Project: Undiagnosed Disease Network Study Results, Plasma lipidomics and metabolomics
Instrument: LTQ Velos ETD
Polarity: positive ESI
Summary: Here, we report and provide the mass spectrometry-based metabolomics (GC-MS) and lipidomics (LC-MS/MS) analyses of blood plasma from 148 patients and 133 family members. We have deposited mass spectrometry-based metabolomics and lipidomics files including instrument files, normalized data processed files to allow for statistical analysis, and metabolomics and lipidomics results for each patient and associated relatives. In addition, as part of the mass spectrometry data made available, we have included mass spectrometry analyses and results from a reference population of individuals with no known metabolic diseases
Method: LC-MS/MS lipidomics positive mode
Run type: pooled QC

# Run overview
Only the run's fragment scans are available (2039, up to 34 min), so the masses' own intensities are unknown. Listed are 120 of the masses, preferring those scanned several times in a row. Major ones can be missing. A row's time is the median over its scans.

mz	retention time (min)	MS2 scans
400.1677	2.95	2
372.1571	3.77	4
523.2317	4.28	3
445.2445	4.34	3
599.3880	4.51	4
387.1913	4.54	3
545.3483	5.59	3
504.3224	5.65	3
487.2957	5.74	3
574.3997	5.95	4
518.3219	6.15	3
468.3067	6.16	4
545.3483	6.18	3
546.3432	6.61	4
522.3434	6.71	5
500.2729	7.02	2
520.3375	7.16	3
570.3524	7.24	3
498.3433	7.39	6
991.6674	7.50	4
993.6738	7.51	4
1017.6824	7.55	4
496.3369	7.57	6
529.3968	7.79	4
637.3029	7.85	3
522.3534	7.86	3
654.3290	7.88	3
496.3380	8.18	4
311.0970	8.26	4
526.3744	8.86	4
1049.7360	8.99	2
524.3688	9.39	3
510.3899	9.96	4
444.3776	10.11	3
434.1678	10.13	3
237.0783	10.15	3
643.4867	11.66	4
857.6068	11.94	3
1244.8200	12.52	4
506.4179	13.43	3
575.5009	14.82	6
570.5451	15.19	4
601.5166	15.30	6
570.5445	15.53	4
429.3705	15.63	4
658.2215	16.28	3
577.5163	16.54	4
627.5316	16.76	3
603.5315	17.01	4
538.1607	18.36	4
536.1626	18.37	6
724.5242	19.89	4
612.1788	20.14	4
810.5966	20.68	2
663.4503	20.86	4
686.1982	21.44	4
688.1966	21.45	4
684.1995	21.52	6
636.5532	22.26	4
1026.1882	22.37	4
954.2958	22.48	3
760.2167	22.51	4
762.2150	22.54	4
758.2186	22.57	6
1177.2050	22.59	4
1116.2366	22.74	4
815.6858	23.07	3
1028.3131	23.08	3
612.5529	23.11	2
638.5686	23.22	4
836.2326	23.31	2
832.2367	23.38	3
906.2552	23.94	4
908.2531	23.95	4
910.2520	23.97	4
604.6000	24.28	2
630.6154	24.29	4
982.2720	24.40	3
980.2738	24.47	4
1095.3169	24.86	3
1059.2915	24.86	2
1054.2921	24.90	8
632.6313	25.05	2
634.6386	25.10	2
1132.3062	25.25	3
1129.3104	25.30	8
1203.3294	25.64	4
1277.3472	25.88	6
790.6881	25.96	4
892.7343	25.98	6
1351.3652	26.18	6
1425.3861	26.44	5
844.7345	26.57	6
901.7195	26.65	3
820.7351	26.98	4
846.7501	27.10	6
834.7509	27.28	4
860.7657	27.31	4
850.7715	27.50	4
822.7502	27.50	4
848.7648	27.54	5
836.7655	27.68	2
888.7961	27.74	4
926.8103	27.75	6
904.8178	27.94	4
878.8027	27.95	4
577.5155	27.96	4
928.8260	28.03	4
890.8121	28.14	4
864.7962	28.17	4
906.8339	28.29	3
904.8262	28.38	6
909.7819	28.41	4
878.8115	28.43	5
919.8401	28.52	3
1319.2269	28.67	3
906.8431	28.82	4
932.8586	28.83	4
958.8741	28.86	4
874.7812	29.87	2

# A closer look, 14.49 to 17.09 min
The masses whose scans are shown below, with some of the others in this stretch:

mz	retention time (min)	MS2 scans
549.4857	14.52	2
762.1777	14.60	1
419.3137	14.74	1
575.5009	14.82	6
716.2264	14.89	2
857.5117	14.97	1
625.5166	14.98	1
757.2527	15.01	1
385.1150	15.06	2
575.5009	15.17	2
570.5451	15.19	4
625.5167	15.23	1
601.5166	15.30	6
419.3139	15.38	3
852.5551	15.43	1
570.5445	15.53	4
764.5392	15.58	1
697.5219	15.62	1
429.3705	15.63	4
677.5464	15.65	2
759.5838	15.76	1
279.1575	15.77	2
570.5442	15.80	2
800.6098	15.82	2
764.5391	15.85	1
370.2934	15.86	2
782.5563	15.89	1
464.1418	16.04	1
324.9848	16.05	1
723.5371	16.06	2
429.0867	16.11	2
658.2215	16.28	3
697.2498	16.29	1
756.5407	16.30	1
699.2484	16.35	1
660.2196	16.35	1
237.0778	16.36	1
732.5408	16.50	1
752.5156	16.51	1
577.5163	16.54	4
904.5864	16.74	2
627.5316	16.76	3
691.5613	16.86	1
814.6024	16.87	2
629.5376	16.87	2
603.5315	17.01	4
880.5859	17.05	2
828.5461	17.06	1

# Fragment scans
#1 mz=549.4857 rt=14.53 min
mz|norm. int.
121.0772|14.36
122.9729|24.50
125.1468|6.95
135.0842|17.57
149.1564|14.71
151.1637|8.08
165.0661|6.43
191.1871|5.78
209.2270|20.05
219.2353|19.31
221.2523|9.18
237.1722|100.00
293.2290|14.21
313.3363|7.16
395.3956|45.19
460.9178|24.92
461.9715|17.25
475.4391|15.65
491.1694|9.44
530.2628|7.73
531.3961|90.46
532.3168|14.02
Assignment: The ion is C35H65O4+. A better scan would help confirm this. Some main peaks are unassigned, so the spectrum may be mixed.

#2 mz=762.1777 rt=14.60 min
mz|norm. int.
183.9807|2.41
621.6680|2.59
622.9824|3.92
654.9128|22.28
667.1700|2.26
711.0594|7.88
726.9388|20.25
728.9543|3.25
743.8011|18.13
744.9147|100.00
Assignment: Likely siloxane background ion. A better scan would help confirm this. Estimated probability 0.93.

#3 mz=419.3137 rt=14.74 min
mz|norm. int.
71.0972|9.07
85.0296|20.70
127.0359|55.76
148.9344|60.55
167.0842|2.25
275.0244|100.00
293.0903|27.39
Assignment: The ion is C26H43O4+. A better scan would help confirm this. Some main peaks are unassigned, so the spectrum may be mixed.

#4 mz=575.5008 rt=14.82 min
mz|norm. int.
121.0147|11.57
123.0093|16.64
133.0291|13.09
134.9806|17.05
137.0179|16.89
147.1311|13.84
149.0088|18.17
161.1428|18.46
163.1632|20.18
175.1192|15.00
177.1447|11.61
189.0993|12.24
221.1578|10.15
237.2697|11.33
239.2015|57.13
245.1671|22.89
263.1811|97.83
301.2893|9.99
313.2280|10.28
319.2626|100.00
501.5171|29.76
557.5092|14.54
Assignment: Best ion formula, uncertain: C37H67O4+.

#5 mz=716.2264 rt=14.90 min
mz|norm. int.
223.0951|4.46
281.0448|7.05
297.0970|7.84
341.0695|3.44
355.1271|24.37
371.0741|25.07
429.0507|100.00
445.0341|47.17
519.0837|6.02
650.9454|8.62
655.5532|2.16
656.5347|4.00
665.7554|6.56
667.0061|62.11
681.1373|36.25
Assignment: Likely siloxane background ion. A better scan would help confirm this. Estimated probability 0.93.

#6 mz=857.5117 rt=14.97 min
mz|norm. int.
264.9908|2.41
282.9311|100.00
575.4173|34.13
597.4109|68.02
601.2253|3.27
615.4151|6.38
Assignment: Best ion formula, uncertain: C43H79NaO13P+. Estimated probability 0.75. Class: Glycerophospholipids. A better scan would help confirm this.
Peak assignments:
575.4173 C33H61NaO4P+
615.4151 C35H61NaO5P+

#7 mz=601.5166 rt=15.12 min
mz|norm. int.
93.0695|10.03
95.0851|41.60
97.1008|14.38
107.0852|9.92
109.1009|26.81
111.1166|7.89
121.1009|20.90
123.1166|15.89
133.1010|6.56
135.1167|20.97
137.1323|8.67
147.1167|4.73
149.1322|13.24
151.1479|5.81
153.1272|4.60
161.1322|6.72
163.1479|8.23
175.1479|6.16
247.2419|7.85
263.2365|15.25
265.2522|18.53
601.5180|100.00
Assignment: Likely formula C39H70O5 ([M+H-H2O]+, ion C39H69O4+). Estimated probability 0.84.
Peak assignments:
93.0695 C7H9+
95.0851 C7H11+
97.1008 C7H13+
107.0852 C8H11+
109.1009 C8H13+
111.1166 C8H15+
121.1009 C9H13+
123.1166 C9H15+
133.1010 C10H13+
135.1167 C10H15+
137.1323 C10H17+
147.1167 C11H15+
149.1322 C11H17+
151.1479 C11H19+
153.1272 C10H17O+
161.1322 C12H17+
163.1479 C12H19+
175.1479 C13H19+
247.2419 C18H31+
263.2365 C18H31O+
265.2522 C18H33O+
601.5180 C39H69O4+ (precursor)

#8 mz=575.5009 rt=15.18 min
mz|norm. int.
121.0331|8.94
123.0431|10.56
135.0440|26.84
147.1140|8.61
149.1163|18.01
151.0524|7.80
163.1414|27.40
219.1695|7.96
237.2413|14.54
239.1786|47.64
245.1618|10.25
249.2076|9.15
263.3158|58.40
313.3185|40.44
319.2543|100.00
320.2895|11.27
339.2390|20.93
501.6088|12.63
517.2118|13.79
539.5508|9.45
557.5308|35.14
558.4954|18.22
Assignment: Best ion formula, uncertain: C37H67O4+. A better scan would help confirm this.

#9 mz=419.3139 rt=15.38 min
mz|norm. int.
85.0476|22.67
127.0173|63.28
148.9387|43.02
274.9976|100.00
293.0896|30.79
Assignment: Best ion formula, uncertain: C26H43O4+. A better scan would help confirm this. Some main peaks are unassigned, so the spectrum may be mixed.

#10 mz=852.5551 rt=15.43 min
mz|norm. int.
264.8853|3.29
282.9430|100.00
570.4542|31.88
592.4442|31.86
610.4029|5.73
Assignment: Best ion formula, uncertain: C43H83NO13P+. This ion alone may not settle the call.

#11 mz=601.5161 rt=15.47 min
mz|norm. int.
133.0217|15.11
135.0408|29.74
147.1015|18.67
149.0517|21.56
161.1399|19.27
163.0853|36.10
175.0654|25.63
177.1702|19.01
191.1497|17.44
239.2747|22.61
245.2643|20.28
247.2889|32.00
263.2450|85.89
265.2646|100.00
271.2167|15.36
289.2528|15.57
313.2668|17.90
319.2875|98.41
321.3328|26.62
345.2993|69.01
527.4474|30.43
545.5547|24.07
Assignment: Best ion formula, uncertain: C39H69O4+. A better scan would help confirm this.

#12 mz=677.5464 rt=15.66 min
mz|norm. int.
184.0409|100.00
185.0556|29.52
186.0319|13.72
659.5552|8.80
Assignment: Best ion formula, uncertain: C37H76N2O6P+. The selected precursor is its M+2 isotope peak.

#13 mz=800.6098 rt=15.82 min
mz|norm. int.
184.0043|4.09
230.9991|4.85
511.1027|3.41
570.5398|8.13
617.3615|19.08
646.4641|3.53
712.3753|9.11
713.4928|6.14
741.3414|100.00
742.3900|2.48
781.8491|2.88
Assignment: Best ion formula, uncertain: C45H87NO8P+. A better scan would help confirm this. Some main peaks are unassigned, so the spectrum may be mixed.

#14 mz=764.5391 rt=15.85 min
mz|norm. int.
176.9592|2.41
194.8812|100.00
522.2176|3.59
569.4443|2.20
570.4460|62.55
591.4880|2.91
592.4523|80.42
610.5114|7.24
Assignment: Best ion formula, uncertain: C40H79NO10P+. A better scan would help confirm this.

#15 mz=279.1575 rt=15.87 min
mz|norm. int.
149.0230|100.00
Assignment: Likely formula C16H22O4 ([M+H]+, ion C16H23O4+). Estimated probability 0.80. Class: Benzene and substituted derivatives.
Peak assignments:
149.0230 C8H5O3+
Structure candidates for C16H22O4 [M+H]+, most likely first:
Dibutyl phthalate, CCCCOC(=O)c1ccccc1C(=O)OCCCC (0.29)
Diisobutyl phthalate, CC(C)COC(=O)c1ccccc1C(=O)OCC(C)C (0.08)
Octyl hydrogen phthalate, CCCCCCCCOC(=O)c1ccccc1C(=O)O (0.06)
not listed (0.57)

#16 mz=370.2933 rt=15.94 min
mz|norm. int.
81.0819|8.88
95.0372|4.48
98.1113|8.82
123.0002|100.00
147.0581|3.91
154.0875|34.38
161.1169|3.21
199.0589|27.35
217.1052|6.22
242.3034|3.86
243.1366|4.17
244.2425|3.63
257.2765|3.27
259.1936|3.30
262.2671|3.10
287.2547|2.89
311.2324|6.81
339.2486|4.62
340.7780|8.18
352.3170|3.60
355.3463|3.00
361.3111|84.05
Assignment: Best ion formula, uncertain: C21H40NO4+. A better scan would help confirm this. Some main peaks are unassigned, so the spectrum may be mixed.

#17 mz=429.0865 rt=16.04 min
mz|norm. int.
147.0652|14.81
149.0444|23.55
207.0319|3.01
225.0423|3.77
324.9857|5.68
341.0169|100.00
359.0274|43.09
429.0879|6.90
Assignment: Likely siloxane background ion. Estimated probability 0.95.

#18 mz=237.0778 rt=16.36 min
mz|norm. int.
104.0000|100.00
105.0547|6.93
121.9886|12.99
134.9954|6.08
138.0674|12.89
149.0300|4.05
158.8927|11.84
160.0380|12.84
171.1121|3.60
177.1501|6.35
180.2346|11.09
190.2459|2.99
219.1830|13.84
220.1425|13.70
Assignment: Tentatively reproxalap, CC(C)(O)c1nc2ccc(Cl)cc2cc1N (C12H13ClN2O, [M+H]+). A better scan would help confirm this. Estimated probability 0.58.
Structure candidates for C12H13ClN2O [M+H]+, most likely first:
reproxalap, CC(C)(O)c1nc2ccc(Cl)cc2cc1N (0.58)
not listed (0.42)

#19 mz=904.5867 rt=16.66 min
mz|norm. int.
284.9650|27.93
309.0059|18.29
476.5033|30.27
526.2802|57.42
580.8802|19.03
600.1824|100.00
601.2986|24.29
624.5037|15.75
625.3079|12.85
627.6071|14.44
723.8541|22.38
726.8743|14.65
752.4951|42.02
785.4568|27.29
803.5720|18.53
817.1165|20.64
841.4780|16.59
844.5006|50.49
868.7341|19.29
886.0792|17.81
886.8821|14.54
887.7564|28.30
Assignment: Best ion formula, uncertain: C47H87NO13P+. A better scan would help confirm this. Some main peaks are unassigned, so the spectrum may be mixed.

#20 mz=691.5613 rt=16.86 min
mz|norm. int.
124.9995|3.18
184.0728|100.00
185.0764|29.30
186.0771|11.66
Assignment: Likely inorganic or metal-containing ion. A better scan would help confirm this. Estimated probability 0.78.

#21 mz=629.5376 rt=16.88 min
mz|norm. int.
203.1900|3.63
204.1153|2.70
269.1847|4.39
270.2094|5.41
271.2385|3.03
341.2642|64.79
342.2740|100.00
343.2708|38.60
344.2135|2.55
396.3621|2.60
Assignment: Best ion formula, uncertain: C41H71O4+. The selected precursor is its M+2 isotope peak.

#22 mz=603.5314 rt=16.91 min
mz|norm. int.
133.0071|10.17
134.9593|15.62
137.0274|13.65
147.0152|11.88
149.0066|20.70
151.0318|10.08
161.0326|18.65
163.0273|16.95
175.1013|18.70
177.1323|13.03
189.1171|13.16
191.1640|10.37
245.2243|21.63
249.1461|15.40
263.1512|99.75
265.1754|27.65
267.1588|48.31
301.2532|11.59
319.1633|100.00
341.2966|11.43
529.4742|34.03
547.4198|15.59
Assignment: Best ion formula, uncertain: C39H71O4+.

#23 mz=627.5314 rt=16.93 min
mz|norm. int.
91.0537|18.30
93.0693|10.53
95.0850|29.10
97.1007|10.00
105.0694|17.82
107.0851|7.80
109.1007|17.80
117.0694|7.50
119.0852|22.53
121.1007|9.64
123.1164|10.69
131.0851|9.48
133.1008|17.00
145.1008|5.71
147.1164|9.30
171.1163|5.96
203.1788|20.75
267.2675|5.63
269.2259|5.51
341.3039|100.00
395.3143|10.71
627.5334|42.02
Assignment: Best ion formula, uncertain: C41H71O4+.
Peak assignments:
91.0537 C7H7+
93.0693 C7H9+
95.0850 C7H11+
97.1007 C7H13+
105.0694 C8H9+
107.0851 C8H11+
109.1007 C8H13+
117.0694 C9H9+
119.0852 C9H11+
121.1007 C9H13+
123.1164 C9H15+
131.0851 C10H11+
133.1008 C10H13+
145.1008 C11H13+
147.1164 C11H15+
171.1163 C13H15+
203.1788 C15H23+
267.2675 C18H35O+
269.2259 C20H29+
341.3039 C21H41O3+
395.3143 C24H43O4+
627.5334 C41H71O4+ (precursor)

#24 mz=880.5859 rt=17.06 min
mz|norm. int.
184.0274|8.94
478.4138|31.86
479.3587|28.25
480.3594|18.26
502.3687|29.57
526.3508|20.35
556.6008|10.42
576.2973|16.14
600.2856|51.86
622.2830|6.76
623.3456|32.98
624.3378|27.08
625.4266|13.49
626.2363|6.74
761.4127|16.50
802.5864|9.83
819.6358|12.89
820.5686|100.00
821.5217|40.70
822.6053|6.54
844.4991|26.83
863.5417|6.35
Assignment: Best ion formula, uncertain: C45H87NO13P+. A better scan would help confirm this.

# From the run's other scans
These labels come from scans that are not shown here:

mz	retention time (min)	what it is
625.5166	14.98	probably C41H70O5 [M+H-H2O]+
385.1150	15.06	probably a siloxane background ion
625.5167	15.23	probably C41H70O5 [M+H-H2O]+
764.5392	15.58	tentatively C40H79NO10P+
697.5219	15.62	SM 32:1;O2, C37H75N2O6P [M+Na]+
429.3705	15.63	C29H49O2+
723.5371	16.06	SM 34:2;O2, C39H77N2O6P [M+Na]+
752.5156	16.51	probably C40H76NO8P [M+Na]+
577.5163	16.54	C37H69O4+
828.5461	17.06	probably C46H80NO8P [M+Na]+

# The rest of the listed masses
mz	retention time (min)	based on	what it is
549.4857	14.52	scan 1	probably C35H65O4+ (the spectrum may be mixed)
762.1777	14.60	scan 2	probably a siloxane background ion
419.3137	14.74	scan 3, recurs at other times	probably C26H43O4+ (the spectrum may be mixed) (perhaps background, or a peak's tail)
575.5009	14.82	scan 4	tentatively C37H67O4+
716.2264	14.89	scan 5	probably a siloxane background ion
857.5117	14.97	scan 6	tentatively C43H79NaO13P+
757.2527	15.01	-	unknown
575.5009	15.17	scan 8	tentatively C37H67O4+
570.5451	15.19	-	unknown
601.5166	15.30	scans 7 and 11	probably C39H70O5 [M+H-H2O]+
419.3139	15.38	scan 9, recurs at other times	tentatively C26H43O4+ (the spectrum may be mixed) (perhaps background, or a peak's tail)
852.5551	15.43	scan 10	tentatively C43H83NO13P+
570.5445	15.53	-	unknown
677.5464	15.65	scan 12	perhaps an isotope peak of C37H76N2O6P+
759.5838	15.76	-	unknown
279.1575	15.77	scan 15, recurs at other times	probably C16H22O4 [M+H]+ (perhaps background, or a peak's tail)
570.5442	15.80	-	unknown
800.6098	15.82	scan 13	tentatively C45H87NO8P+ (the spectrum may be mixed)
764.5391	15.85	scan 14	tentatively C40H79NO10P+
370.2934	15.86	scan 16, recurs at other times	tentatively C21H40NO4+ (the spectrum may be mixed) (perhaps background, or a peak's tail)
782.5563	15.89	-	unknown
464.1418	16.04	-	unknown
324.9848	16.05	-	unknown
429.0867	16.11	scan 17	probably a siloxane background ion
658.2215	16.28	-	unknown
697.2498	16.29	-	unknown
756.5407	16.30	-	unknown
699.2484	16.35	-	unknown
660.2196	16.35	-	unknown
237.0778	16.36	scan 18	tentatively reproxalap, C12H13ClN2O [M+H]+
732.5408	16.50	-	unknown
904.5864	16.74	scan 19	tentatively C47H87NO13P+ (the spectrum may be mixed)
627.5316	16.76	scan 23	tentatively C41H71O4+
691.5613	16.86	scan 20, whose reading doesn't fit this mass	unknown
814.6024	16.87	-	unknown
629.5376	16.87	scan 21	perhaps an isotope peak of C41H71O4+
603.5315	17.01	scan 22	tentatively C39H71O4+
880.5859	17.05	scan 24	tentatively C45H87NO13P+